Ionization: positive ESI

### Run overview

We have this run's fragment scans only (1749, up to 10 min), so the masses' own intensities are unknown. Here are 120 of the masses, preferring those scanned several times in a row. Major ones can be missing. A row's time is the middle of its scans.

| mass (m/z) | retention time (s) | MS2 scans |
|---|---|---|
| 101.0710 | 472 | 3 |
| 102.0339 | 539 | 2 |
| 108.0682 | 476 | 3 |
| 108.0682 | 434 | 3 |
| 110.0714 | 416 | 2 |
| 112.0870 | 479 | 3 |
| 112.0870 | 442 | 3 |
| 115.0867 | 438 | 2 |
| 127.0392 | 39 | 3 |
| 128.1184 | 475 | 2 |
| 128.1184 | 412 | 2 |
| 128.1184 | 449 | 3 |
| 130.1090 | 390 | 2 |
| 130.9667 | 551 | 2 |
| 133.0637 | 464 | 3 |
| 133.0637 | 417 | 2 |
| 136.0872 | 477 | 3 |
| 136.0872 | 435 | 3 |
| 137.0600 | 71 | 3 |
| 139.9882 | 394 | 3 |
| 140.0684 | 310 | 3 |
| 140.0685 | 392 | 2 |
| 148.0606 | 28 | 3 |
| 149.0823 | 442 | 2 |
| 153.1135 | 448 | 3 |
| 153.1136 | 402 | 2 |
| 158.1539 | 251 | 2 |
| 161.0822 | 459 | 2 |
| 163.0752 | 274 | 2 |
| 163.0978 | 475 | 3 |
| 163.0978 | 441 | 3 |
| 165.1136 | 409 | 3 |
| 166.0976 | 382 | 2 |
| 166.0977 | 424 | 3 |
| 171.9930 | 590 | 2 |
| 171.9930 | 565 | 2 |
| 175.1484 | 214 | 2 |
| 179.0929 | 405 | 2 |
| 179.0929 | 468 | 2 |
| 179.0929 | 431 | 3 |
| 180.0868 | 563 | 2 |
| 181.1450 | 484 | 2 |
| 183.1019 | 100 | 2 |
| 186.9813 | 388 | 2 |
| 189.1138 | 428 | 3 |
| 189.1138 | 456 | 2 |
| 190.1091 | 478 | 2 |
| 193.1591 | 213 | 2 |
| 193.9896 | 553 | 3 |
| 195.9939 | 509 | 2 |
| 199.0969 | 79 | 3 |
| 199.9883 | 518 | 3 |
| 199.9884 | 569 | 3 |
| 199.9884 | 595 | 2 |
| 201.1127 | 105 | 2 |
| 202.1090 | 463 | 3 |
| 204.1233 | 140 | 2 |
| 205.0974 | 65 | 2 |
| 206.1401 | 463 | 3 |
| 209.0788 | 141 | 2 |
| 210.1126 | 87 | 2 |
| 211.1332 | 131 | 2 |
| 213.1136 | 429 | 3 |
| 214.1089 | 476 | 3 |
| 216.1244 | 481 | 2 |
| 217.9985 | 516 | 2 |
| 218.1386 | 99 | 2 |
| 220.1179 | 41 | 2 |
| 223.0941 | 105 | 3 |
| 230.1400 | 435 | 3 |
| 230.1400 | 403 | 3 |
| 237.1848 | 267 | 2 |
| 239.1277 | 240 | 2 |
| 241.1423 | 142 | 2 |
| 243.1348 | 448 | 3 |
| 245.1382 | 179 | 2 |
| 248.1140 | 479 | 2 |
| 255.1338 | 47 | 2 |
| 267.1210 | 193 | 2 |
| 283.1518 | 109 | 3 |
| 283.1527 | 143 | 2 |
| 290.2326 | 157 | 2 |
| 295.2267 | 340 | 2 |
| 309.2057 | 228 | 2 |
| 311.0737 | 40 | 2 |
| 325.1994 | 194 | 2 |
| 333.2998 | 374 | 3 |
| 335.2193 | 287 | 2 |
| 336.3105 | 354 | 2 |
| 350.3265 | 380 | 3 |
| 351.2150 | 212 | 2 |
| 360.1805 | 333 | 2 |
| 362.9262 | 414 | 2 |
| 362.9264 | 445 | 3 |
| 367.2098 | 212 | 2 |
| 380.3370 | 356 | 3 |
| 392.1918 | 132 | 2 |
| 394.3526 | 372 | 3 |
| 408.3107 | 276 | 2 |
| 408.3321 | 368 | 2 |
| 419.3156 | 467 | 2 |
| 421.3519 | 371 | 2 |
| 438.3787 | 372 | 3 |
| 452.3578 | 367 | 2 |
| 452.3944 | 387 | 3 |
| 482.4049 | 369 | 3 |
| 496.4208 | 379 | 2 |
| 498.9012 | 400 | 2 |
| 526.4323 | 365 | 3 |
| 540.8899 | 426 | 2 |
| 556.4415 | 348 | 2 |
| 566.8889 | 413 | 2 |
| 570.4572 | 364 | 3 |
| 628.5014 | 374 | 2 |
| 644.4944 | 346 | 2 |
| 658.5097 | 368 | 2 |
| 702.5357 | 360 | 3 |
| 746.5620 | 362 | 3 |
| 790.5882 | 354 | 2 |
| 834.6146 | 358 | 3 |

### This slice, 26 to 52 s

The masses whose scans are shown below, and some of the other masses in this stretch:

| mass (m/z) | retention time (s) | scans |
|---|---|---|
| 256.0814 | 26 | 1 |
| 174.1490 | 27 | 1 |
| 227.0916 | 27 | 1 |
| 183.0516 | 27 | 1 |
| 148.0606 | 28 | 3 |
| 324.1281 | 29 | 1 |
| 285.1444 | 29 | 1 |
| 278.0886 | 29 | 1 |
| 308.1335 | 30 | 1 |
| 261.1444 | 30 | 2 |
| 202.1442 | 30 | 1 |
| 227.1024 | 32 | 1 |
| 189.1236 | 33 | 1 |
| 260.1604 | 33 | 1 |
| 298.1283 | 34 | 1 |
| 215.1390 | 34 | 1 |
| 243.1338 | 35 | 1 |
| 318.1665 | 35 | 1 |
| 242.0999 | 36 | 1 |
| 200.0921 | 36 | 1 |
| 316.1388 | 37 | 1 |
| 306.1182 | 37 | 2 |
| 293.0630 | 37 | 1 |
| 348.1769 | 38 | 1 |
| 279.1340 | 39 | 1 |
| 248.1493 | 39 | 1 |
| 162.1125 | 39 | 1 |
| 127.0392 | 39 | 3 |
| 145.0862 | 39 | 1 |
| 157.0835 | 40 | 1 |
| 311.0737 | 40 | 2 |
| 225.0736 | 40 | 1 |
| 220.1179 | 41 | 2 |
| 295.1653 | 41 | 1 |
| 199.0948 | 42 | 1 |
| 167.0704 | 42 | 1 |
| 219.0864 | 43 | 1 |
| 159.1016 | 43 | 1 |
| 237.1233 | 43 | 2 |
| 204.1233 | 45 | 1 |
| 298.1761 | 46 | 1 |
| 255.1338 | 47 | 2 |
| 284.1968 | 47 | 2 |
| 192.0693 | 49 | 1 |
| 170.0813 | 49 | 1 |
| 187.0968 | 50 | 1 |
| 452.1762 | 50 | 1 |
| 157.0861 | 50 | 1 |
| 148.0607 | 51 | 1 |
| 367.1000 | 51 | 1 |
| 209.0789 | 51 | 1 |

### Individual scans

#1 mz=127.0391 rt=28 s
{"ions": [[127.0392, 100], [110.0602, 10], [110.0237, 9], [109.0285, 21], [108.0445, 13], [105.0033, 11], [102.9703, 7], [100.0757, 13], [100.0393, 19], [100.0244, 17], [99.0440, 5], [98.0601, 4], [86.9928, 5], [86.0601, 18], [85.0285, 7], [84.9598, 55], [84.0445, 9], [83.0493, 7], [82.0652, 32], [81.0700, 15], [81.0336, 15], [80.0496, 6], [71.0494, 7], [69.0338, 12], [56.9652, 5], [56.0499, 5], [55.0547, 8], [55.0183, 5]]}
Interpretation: Ion formula probably C6H7O3+. A better scan would help confirm this.

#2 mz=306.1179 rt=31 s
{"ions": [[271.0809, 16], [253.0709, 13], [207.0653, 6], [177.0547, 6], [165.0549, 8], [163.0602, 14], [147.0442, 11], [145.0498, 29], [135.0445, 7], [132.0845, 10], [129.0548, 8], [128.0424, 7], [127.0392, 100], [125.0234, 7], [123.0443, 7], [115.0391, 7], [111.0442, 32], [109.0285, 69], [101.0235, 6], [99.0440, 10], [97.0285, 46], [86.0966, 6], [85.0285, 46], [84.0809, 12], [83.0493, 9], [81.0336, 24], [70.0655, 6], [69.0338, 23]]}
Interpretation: Ion C12H20NO8+, likely [M+NH4]+ of C12H16O8; structure open. (p = 0.98).
Annotated peaks:
- m/z 69.0338 C4H5O+
- m/z 81.0336 C5H5O+
- m/z 83.0493 C5H7O+
- m/z 85.0285 C4H5O2+
- m/z 97.0285 C5H5O2+
- m/z 99.0440 C5H7O2+
- m/z 101.0235 C4H5O3+
- m/z 109.0285 C6H5O2+
- m/z 111.0442 C6H7O2+
- m/z 115.0391 C5H7O3+
- m/z 123.0443 C7H7O2+
- m/z 125.0234 C6H5O3+
- m/z 127.0392 C6H7O3+
- m/z 129.0548 C6H9O3+
- m/z 135.0445 C8H7O2+
- m/z 145.0498 C6H9O4+
- m/z 147.0442 C9H7O2+
- m/z 163.0602 C6H11O5+
- m/z 165.0549 C9H9O3+
- m/z 177.0547 C10H9O3+
- m/z 207.0653 C11H11O4+
- m/z 253.0709 C12H13O6+
- m/z 271.0809 C12H15O7+

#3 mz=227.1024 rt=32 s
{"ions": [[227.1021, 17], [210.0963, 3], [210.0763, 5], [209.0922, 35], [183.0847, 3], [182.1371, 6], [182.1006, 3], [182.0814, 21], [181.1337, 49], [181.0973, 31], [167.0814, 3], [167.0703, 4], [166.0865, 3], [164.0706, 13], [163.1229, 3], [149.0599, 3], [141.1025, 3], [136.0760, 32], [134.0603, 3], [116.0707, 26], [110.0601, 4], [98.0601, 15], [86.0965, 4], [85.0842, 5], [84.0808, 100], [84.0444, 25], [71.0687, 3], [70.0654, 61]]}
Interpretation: Ion C10H15N2O4+, likely [M+H]+ of C10H14N2O4; structure open. (p = 0.94). Likely class: Carboxylic acids and derivatives.
Annotated peaks:
- m/z 70.0654 C4H8N+
- m/z 84.0444 C4H6NO+
- m/z 84.0808 C5H10N+
- m/z 86.0965 C5H12N+
- m/z 98.0601 C5H8NO+
- m/z 116.0707 C5H10NO2+
- m/z 136.0760 C8H10NO+
- m/z 164.0706 C9H10NO2+
- m/z 167.0703 C9H11O3+
- m/z 181.0973 C9H13N2O2+
- m/z 182.0814 C9H12NO3+
- m/z 209.0922 C10H13N2O3+
- m/z 210.0763 C10H12NO4+
- m/z 227.1021 C10H15N2O4+ (precursor)

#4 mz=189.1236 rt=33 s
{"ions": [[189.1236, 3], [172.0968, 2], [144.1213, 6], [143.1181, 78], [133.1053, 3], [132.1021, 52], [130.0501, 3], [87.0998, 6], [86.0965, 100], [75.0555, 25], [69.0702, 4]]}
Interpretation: Ion C8H17N2O3+, likely [M+H]+ of C8H16N2O3; structure open. (p = 0.96). Likely class: Carboxylic acids and derivatives.
Possible structures for C8H16N2O3 [M+H]+ (probability):
- Gly-Ile, CCC(C)C(NC(=O)CN)C(=O)O 15%
- Gly-Leu, CC(C)CC(NC(=O)CN)C(=O)O 12%
- not listed 73%
Annotated peaks:
- m/z 69.0702 C5H9+
- m/z 75.0555 C2H7N2O+
- m/z 86.0965 C5H12N+
- m/z 132.1021 C6H14NO2+
- m/z 143.1181 C7H15N2O+
- m/z 189.1236 C8H17N2O3+ (precursor)

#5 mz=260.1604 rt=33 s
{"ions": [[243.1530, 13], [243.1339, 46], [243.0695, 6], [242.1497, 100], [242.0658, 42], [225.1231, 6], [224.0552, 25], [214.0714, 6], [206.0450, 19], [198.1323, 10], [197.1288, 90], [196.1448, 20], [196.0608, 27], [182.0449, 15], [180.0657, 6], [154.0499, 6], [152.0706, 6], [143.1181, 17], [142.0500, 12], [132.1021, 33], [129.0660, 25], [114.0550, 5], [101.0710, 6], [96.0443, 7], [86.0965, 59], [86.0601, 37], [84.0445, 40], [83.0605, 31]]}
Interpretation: Ion C11H22N3O4+, likely [M+H]+ of C11H21N3O4; structure open. (p = 0.95). Likely class: Carboxylic acids and derivatives.
Possible structures for C11H21N3O4 [M+H]+ (probability):
- Gln-Ile, CCC(C)C(NC(=O)C(N)CCC(N)=O)C(=O)O 10%
- Gln-Leu, CC(C)CC(NC(=O)C(N)CCC(N)=O)C(=O)O 6%
- not listed 84%
Annotated peaks:
- m/z 83.0605 C4H7N2+
- m/z 84.0445 C4H6NO+
- m/z 86.0601 C4H8NO+
- m/z 86.0965 C5H12N+
- m/z 96.0443 C5H6NO+
- m/z 101.0710 C4H9N2O+
- m/z 114.0550 C5H8NO2+
- m/z 129.0660 C5H9N2O2+
- m/z 132.1021 C6H14NO2+
- m/z 142.0500 C6H8NO3+
- m/z 143.1181 C7H15N2O+
- m/z 152.0706 C8H10NO2+
- m/z 196.1448 C10H18N3O+
- m/z 197.1288 C10H17N2O2+
- m/z 225.1231 C11H17N2O3+
- m/z 242.1497 C11H20N3O3+
- m/z 243.1339 C11H19N2O4+

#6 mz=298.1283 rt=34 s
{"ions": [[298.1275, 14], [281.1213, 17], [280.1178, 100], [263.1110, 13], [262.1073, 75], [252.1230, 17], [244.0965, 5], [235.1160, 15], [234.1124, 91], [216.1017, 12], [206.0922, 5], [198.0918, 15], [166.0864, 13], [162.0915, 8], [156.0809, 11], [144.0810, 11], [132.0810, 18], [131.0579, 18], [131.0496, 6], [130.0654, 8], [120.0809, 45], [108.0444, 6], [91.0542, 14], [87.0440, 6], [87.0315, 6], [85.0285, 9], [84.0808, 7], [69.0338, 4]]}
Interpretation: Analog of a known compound (O=CC(NC(Cc1ccccc1)C(=O)O)C(O)C(O)C(O)CO); mass difference -30.0106, -CH2O. (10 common, 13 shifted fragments) Formula C14H19NO6, [M+H]+. Treat the relationship as a lead only.
Annotated peaks:
- m/z 69.0338 C4H5O+
- m/z 85.0285 C4H5O2+
- m/z 87.0440 C4H7O2+
- m/z 91.0542 C7H7+
- m/z 120.0809 C8H10N+
- m/z 130.0654 C9H8N+
- m/z 131.0496 C9H7O+
- m/z 132.0810 C9H10N+
- m/z 144.0810 C10H10N+
- m/z 156.0809 C11H10N+
- m/z 162.0915 C10H12NO+
- m/z 166.0864 C9H12NO2+
- m/z 198.0918 C13H12NO+
- m/z 216.1017 C13H14NO2+
- m/z 234.1124 C13H16NO3+
- m/z 244.0965 C14H14NO3+
- m/z 252.1230 C13H18NO4+
- m/z 262.1073 C14H16NO4+
- m/z 280.1178 C14H18NO5+
- m/z 298.1275 C14H20NO6+ (precursor)

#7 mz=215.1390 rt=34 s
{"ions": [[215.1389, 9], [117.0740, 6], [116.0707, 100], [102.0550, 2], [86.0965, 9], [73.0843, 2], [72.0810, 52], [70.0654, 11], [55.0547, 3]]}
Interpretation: Putatively Valylproline (C10H18N2O3, [M+H]+): CC(C)C(N)C(=O)N1CCCC1C(=O)O. Compound class: Organic acids and derivatives / Carboxylic acids and derivatives.
Annotated peaks:
- m/z 55.0547 C4H7+
- m/z 70.0654 C4H8N+ pyrrolinium (proline/pyrrolidine immonium)
- m/z 72.0810 C4H10N+ valine immonium
- m/z 86.0965 C5H12N+
- m/z 116.0707 C5H10NO2+ from *N1CCCC1C(=O)O
- m/z 215.1389 C10H19N2O3+ (precursor)

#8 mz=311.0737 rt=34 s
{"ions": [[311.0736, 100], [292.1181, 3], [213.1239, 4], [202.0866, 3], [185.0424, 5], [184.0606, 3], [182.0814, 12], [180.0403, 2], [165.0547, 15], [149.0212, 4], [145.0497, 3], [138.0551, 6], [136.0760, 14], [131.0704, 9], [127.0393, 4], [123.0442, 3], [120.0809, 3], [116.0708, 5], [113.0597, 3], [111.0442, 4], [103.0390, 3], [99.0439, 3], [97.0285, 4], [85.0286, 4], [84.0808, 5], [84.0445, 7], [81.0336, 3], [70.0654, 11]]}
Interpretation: Comes out with scan 2, and together they fit one molecule, C12H16O8, as [M+NH4]+ there and [M+Na]+ here. Going by this scan only: Losses from the precursor: C6H10O5 to 149.0212. Small ions: 145.0497 C6H9O4+, 138.0551 C7H8NO2+, 136.0760 C8H10NO+, 131.0704 C6H11O3+, 127.0393 C6H7O3+, 123.0442 C7H7O2+, 120.0809 C8H10N+, 116.0708 C5H10NO2+, 113.0597 C6H9O2+, 111.0442 C6H7O2+, 103.0390 C4H7O3+, 99.0439 C5H7O2+, 97.0285 C5H5O2+, 85.0286 C4H5O2+, 84.0808 C5H10N+, 84.0445 C4H6NO+, 81.0336 C5H5O+, 70.0654 C4H8N+.

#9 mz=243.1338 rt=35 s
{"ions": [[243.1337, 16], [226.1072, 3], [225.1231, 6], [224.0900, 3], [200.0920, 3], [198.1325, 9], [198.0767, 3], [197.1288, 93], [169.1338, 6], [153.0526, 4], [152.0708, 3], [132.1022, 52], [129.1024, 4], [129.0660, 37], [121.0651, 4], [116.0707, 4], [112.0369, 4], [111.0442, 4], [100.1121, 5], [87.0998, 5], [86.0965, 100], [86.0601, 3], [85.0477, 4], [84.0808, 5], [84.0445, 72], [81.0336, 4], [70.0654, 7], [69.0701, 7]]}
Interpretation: Comes out with scan 5, and together they fit one molecule, C11H21N3O4, as [M+H]+ there and [M+H-NH3]+ here. That would make the ion C11H19N2O4+.
Annotated peaks:
- m/z 69.0701 C5H9+
- m/z 70.0654 C4H8N+
- m/z 84.0445 C4H6NO+
- m/z 84.0808 C5H10N+
- m/z 86.0965 C5H12N+
- m/z 100.1121 C6H14N+
- m/z 116.0707 C5H10NO2+
- m/z 129.0660 C5H9N2O2+
- m/z 132.1022 C6H14NO2+
- m/z 169.1338 C9H17N2O+
- m/z 197.1288 C10H17N2O2+
- m/z 225.1231 C11H17N2O3+
- m/z 243.1337 C11H19N2O4+ (precursor)

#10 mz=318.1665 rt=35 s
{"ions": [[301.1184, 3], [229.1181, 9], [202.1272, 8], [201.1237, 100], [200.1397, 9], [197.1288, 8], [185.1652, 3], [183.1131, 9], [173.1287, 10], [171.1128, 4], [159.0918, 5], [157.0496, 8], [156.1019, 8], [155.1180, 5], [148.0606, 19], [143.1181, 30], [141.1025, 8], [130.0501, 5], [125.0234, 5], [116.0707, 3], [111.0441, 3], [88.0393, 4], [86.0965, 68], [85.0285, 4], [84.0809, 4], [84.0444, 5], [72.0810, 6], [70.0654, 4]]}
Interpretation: Ion C13H24N3O6+, likely [M+H]+ of C13H23N3O6; structure open. (p = 0.94).
Annotated peaks:
- m/z 72.0810 C4H10N+
- m/z 84.0444 C4H6NO+
- m/z 84.0809 C5H10N+
- m/z 86.0965 C5H12N+
- m/z 125.0234 C6H5O3+
- m/z 130.0501 C5H8NO3+
- m/z 141.1025 C7H13N2O+
- m/z 143.1181 C7H15N2O+
- m/z 148.0606 C5H10NO4+
- m/z 155.1180 C8H15N2O+
- m/z 156.1019 C8H14NO2+
- m/z 157.0496 C7H9O4+
- m/z 159.0918 C10H11N2+
- m/z 171.1128 C8H15N2O2+
- m/z 173.1287 C8H17N2O2+
- m/z 183.1131 C9H15N2O2+
- m/z 197.1288 C10H17N2O2+
- m/z 200.1397 C9H18N3O2+
- m/z 201.1237 C9H17N2O3+
- m/z 229.1181 C10H17N2O4+

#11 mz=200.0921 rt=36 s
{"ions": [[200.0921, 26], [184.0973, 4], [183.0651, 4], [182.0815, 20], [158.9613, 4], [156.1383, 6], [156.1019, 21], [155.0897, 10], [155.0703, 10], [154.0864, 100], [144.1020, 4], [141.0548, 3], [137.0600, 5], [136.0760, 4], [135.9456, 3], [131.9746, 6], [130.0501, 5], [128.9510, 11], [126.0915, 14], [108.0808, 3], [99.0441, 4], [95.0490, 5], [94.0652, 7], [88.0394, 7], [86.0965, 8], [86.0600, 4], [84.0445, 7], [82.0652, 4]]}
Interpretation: Ion formula probably C9H14NO4+. (p = 0.89).
Annotated peaks:
- m/z 84.0445 C4H6NO+
- m/z 86.0965 C5H12N+
- m/z 88.0394 C3H6NO2+
- m/z 94.0652 C6H8N+
- m/z 95.0490 C6H7O+
- m/z 126.0915 C7H12NO+
- m/z 130.0501 C5H8NO3+
- m/z 136.0760 C8H10NO+
- m/z 137.0600 C8H9O2+
- m/z 154.0864 C8H12NO2+
- m/z 155.0703 C8H11O3+
- m/z 156.1019 C8H14NO2+
- m/z 182.0815 C9H12NO3+
- m/z 200.0921 C9H14NO4+ (precursor)

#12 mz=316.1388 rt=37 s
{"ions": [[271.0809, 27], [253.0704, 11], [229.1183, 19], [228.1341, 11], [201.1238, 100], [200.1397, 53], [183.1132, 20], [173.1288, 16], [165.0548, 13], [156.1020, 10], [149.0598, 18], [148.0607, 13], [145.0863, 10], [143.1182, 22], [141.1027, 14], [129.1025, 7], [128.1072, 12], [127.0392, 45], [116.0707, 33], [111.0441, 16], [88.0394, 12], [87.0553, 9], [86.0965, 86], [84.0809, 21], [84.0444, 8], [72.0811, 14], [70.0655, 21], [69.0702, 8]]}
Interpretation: Composition C14H22NO7+; not identified further. This ion alone may not settle the call. (p = 0.91).
Annotated peaks:
- m/z 69.0702 C5H9+
- m/z 70.0655 C4H8N+
- m/z 72.0811 C4H10N+
- m/z 84.0444 C4H6NO+
- m/z 84.0809 C5H10N+
- m/z 86.0965 C5H12N+
- m/z 88.0394 C3H6NO2+
- m/z 111.0441 C6H7O2+
- m/z 116.0707 C5H10NO2+
- m/z 127.0392 C6H7O3+
- m/z 128.1072 C7H14NO+
- m/z 145.0863 C7H13O3+
- m/z 148.0607 C5H10NO4+
- m/z 149.0598 C9H9O2+
- m/z 156.1020 C8H14NO2+
- m/z 165.0548 C9H9O3+
- m/z 253.0704 C12H13O6+
- m/z 271.0809 C12H15O7+

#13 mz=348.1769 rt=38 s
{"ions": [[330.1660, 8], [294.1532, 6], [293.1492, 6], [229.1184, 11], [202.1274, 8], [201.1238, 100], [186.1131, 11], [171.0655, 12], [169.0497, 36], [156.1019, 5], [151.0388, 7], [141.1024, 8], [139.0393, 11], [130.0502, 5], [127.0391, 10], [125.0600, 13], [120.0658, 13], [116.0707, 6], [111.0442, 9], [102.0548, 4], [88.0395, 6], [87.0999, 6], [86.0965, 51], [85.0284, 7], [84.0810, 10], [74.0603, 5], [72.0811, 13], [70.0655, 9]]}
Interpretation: Ion C14H26N3O7+, likely [M+H]+ of C14H25N3O7; structure open. (p = 0.98). Likely class: Polypeptides.
Annotated peaks:
- m/z 70.0655 C4H8N+
- m/z 72.0811 C4H10N+
- m/z 74.0603 C3H8NO+
- m/z 84.0810 C5H10N+
- m/z 85.0284 C4H5O2+
- m/z 86.0965 C5H12N+
- m/z 88.0395 C3H6NO2+
- m/z 102.0548 C4H8NO2+
- m/z 111.0442 C6H7O2+
- m/z 116.0707 C5H10NO2+
- m/z 120.0658 C4H10NO3+
- m/z 125.0600 C7H9O2+
- m/z 127.0391 C6H7O3+
- m/z 130.0502 C5H8NO3+
- m/z 139.0393 C7H7O3+
- m/z 141.1024 C7H13N2O+
- m/z 151.0388 C8H7O3+
- m/z 156.1019 C8H14NO2+
- m/z 169.0497 C8H9O4+
- m/z 171.0655 C8H11O4+
- m/z 186.1131 C9H16NO3+
- m/z 201.1238 C9H17N2O3+
- m/z 229.1184 C10H17N2O4+
- m/z 330.1660 C14H24N3O6+

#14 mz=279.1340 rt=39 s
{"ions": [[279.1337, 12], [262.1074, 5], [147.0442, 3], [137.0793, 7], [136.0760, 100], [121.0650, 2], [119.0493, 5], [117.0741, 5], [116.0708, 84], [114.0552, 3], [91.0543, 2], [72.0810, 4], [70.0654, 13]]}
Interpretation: Level 2: tyrosyl-proline | C14H18N2O4 | [M+H]+ | NC(Cc1ccc(O)cc1)C(=O)N1CCCC1C(=O)O. Class: Organic acids and derivatives / Carboxylic acids and derivatives.
Annotated peaks:
- m/z 70.0654 C4H8N+ pyrrolinium (proline/pyrrolidine immonium)
- m/z 72.0810 C4H10N+
- m/z 91.0543 C7H7+ benzyl/tropylium
- m/z 114.0552 C5H8NO2+ from *N1CCCC1C(=O)O
- m/z 116.0708 C5H10NO2+ from *N1CCCC1C(=O)O
- m/z 119.0493 C8H7O+
- m/z 121.0650 C8H9O+
- m/z 136.0760 C8H10NO+ tyrosine immonium
- m/z 147.0442 C9H7O2+
- m/z 262.1074 C14H16NO4+
- m/z 279.1337 C14H19N2O4+ (precursor)

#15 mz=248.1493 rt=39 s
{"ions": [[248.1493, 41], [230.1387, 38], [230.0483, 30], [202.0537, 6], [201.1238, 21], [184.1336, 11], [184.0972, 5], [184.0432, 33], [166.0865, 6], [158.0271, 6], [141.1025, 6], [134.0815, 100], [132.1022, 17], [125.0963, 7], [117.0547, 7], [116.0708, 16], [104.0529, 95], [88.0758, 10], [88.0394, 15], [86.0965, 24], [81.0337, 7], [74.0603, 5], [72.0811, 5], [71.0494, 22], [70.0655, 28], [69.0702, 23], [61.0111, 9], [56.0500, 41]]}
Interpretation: Ion C11H22NO5+, likely [M+H]+ of C11H21NO5; structure open. (p = 0.98). Likely class: Carboxylic acids and derivatives.
Annotated peaks:
- m/z 56.0500 C3H6N+
- m/z 69.0702 C5H9+
- m/z 70.0655 C4H8N+
- m/z 71.0494 C4H7O+
- m/z 72.0811 C4H10N+
- m/z 74.0603 C3H8NO+
- m/z 81.0337 C5H5O+
- m/z 86.0965 C5H12N+
- m/z 88.0394 C3H6NO2+
- m/z 88.0758 C4H10NO+
- m/z 116.0708 C5H10NO2+
- m/z 117.0547 C5H9O3+
- m/z 125.0963 C8H13O+
- m/z 132.1022 C6H14NO2+
- m/z 134.0815 C5H12NO3+
- m/z 166.0865 C9H12NO2+
- m/z 184.0972 C9H14NO3+
- m/z 184.1336 C10H18NO2+
- m/z 230.1387 C11H20NO4+
- m/z 248.1493 C11H22NO5+ (precursor)

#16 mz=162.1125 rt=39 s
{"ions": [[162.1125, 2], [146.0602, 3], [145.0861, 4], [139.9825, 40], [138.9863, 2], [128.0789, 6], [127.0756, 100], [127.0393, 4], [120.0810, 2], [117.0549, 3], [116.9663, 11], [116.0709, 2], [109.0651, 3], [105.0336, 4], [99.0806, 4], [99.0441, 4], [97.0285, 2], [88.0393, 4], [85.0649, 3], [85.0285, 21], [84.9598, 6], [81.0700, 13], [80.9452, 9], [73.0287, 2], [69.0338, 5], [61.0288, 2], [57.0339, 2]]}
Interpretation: Ion C7H16NO3+, likely [M+NH4]+ of C7H12O3; structure open. (p = 0.94).
Annotated peaks:
- m/z 69.0338 C4H5O+
- m/z 81.0700 C6H9+
- m/z 85.0285 C4H5O2+
- m/z 127.0756 C7H11O2+
- m/z 145.0861 C7H13O3+
- m/z 162.1125 C7H16NO3+ (precursor)

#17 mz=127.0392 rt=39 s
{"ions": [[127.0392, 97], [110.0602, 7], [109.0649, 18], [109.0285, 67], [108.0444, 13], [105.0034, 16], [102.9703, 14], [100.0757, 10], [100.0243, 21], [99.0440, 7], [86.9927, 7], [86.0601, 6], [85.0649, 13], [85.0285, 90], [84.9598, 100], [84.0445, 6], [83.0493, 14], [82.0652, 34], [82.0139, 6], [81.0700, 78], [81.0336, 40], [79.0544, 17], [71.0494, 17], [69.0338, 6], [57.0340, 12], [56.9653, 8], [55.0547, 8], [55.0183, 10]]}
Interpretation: Ion formula probably C6H7O3+.

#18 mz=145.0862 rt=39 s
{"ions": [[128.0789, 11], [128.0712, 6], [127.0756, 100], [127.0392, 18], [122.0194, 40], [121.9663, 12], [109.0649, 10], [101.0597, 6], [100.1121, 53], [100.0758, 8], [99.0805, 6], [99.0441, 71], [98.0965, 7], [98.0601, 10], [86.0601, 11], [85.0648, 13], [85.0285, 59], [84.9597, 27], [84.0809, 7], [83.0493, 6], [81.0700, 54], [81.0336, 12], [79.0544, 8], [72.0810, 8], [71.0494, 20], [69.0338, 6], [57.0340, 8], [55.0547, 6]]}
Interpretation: Elutes with scan 16, and the two masses fit one molecule, C7H12O3, as [M+NH4]+ there and [M+H]+ here. That would make the ion C7H13O3+.
Possible structures for C7H12O3 [M+H]+ (probability):
- 3-(oxolan-2-yl)propanoic acid, O=C(O)CCC1CCCO1 6%
- 5-(2-hydroxypropyl)oxolan-2-one, CC(O)CC1CCC(=O)O1 4%
- not listed 90%
Annotated peaks:
- m/z 55.0547 C4H7+
- m/z 57.0340 C3H5O+
- m/z 69.0338 C4H5O+
- m/z 71.0494 C4H7O+
- m/z 79.0544 C6H7+
- m/z 81.0336 C5H5O+
- m/z 81.0700 C6H9+
- m/z 83.0493 C5H7O+
- m/z 85.0285 C4H5O2+
- m/z 85.0648 C5H9O+
- m/z 99.0441 C5H7O2+
- m/z 99.0805 C6H11O+
- m/z 101.0597 C5H9O2+
- m/z 109.0649 C7H9O+
- m/z 127.0756 C7H11O2+

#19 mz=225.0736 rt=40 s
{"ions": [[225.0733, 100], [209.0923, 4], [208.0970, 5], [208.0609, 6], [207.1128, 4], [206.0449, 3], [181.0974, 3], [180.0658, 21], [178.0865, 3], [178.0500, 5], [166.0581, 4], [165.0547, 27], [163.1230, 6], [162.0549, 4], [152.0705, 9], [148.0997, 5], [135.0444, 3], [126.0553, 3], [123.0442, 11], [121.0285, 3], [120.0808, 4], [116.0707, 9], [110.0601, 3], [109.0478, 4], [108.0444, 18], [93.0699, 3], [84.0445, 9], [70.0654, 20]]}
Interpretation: Small ions: 152.0705 C8H10NO2+, 120.0808 C8H10N+, 116.0707 C5H10NO2+, 108.0444 C6H6NO+, 93.0699 C7H9+, 84.0445 C4H6NO+, 70.0654 C4H8N+.

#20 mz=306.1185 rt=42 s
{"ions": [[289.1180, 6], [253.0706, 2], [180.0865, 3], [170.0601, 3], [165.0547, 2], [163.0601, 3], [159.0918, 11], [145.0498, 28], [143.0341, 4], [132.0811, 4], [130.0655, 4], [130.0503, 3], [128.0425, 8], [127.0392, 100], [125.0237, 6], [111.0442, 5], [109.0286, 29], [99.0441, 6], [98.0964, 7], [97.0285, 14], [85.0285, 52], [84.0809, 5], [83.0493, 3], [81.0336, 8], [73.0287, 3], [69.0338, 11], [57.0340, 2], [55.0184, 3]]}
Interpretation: Ion C12H20NO8+, likely [M+NH4]+ of C12H16O8; structure open. (p = 0.97). Likely class: Organooxygen compounds.
Possible structures for C12H16O8 [M+NH4]+ (probability):
- 2-(2,4-dihydroxyphenoxy)-6-(hydroxymethyl)oxane-3,4,5-triol, OCC1OC(Oc2ccc(O)cc2O)C(O)C(O)C1O 7%
- Glucosylisomaltol, CC(=O)c1occc1OC1OC(CO)C(O)C(O)C1O 5%
- 2-(2,5-dihydroxyphenoxy)-6-(hydroxymethyl)oxane-3,4,5-triol, OCC1OC(Oc2cc(O)ccc2O)C(O)C(O)C1O 3%
- O=c1cccc(COC2OC(CO)C(O)C(O)C2O)o1 3%
- not listed 82%
Annotated peaks:
- m/z 69.0338 C4H5O+
- m/z 81.0336 C5H5O+
- m/z 85.0285 C4H5O2+
- m/z 97.0285 C5H5O2+
- m/z 99.0441 C5H7O2+
- m/z 109.0286 C6H5O2+
- m/z 111.0442 C6H7O2+
- m/z 125.0237 C6H5O3+
- m/z 127.0392 C6H7O3+
- m/z 145.0498 C6H9O4+

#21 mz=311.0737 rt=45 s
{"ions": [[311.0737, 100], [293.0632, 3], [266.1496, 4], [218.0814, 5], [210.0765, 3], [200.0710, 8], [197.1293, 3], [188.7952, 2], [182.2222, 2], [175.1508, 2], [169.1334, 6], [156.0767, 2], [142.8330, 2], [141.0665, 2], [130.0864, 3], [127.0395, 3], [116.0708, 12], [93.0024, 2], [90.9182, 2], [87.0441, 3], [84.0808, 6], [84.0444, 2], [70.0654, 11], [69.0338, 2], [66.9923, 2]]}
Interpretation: This mass peaks at the same time as that of scan 2, and the two masses fit one molecule, C12H16O8, as [M+NH4]+ there and [M+Na]+ here. From this scan alone: Losses from the precursor: H2O to 293.0632. Small ions: 156.0767 C6H10N3O2+, 130.0864 C6H12NO2+, 127.0395 C6H7O3+, 116.0708 C5H10NO2+, 87.0441 C4H7O2+, 84.0808 C5H10N+, 84.0444 C4H6NO+, 70.0654 C4H8N+, 69.0338 C4H5O+.

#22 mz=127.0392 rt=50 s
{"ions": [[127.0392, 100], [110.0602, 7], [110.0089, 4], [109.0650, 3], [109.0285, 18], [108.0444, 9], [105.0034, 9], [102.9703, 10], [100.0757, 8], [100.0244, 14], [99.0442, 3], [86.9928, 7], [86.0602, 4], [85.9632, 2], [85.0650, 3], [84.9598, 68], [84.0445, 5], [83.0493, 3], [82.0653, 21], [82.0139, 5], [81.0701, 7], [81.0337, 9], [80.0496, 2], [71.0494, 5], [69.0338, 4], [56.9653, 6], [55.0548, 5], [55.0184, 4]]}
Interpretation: Ion formula probably C6H7O3+. A better scan would help confirm this.

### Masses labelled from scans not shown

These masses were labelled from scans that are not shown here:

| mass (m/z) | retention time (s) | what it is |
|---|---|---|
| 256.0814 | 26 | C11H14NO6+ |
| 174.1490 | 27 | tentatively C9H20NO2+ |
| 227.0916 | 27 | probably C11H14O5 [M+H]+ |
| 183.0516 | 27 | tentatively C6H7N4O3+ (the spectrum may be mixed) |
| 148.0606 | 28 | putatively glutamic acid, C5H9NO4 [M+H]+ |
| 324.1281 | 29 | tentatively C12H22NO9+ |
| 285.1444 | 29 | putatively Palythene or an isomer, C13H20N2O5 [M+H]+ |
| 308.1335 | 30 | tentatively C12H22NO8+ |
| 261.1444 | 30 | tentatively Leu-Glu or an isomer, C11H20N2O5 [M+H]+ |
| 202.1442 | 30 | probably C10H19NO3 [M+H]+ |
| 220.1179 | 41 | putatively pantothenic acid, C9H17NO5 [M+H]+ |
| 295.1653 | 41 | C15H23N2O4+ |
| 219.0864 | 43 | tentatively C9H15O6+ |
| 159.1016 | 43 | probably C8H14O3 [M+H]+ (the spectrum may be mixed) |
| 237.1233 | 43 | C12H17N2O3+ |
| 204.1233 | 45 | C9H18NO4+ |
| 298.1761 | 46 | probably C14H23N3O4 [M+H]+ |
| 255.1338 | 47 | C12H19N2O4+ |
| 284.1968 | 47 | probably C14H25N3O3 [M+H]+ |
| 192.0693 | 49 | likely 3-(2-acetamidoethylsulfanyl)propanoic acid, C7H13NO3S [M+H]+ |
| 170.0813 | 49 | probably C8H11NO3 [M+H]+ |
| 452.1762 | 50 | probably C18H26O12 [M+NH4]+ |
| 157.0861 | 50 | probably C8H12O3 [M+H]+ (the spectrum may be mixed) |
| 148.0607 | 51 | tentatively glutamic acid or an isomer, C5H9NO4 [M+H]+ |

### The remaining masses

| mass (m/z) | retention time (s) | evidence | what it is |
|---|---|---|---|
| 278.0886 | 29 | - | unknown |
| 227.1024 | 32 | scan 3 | probably C10H14N2O4 [M+H]+ |
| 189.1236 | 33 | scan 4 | probably C8H16N2O3 [M+H]+ |
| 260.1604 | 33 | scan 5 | probably C11H21N3O4 [M+H]+ |
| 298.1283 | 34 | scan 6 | probably C14H19NO6 [M+H]+ |
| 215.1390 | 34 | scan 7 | putatively Valylproline, C10H18N2O3 [M+H]+ |
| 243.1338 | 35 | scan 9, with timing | probably [M+H-NH3]+ of the molecule that gives 260.1604 (C11H21N3O4) |
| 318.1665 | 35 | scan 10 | probably C13H23N3O6 [M+H]+ |
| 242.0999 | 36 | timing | probably [M+Na]+ of the molecule that gives 220.1179 (putatively pantothenic acid) |
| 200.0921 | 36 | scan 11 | tentatively C9H14NO4+ |
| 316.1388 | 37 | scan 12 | probably C14H22NO7+ |
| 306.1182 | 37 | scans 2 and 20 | probably C12H16O8 [M+NH4]+ |
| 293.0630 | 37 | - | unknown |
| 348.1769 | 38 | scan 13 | probably C14H25N3O7 [M+H]+ |
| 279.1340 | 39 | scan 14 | putatively tyrosyl-proline, C14H18N2O4 [M+H]+ |
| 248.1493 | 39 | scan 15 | probably C11H21NO5 [M+H]+ |
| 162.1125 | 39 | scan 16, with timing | probably [M+NH4]+ of the molecule that gives 145.0862 (C7H12O3) |
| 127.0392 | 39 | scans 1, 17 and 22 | tentatively C6H7O3+ |
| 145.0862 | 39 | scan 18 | probably C7H12O3 [M+H]+ |
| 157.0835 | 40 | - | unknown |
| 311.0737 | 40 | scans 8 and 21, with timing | probably [M+Na]+ of the molecule that gives 306.1182 (C12H16O8) |
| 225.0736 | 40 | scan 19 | unknown |
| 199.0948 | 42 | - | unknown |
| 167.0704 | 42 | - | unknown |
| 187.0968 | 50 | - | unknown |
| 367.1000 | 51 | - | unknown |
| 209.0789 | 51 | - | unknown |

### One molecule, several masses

- At 33 s, 2 masses probably come from one molecule, C11H21N3O4: 260.1604 [M+H]+ and 243.1338 [M+H-NH3]+.
- At 37 s, 2 masses probably come from one molecule, C12H16O8: 306.1182 [M+NH4]+ and 311.0737 [M+Na]+.
- At 39 s, 2 masses probably come from one molecule, C7H12O3: 145.0862 [M+H]+ and 162.1125 [M+NH4]+.
- At 41 s, 2 masses probably come from one molecule, putatively pantothenic acid (C9H17NO5): 220.1179 [M+H]+ and 242.0999 [M+Na]+.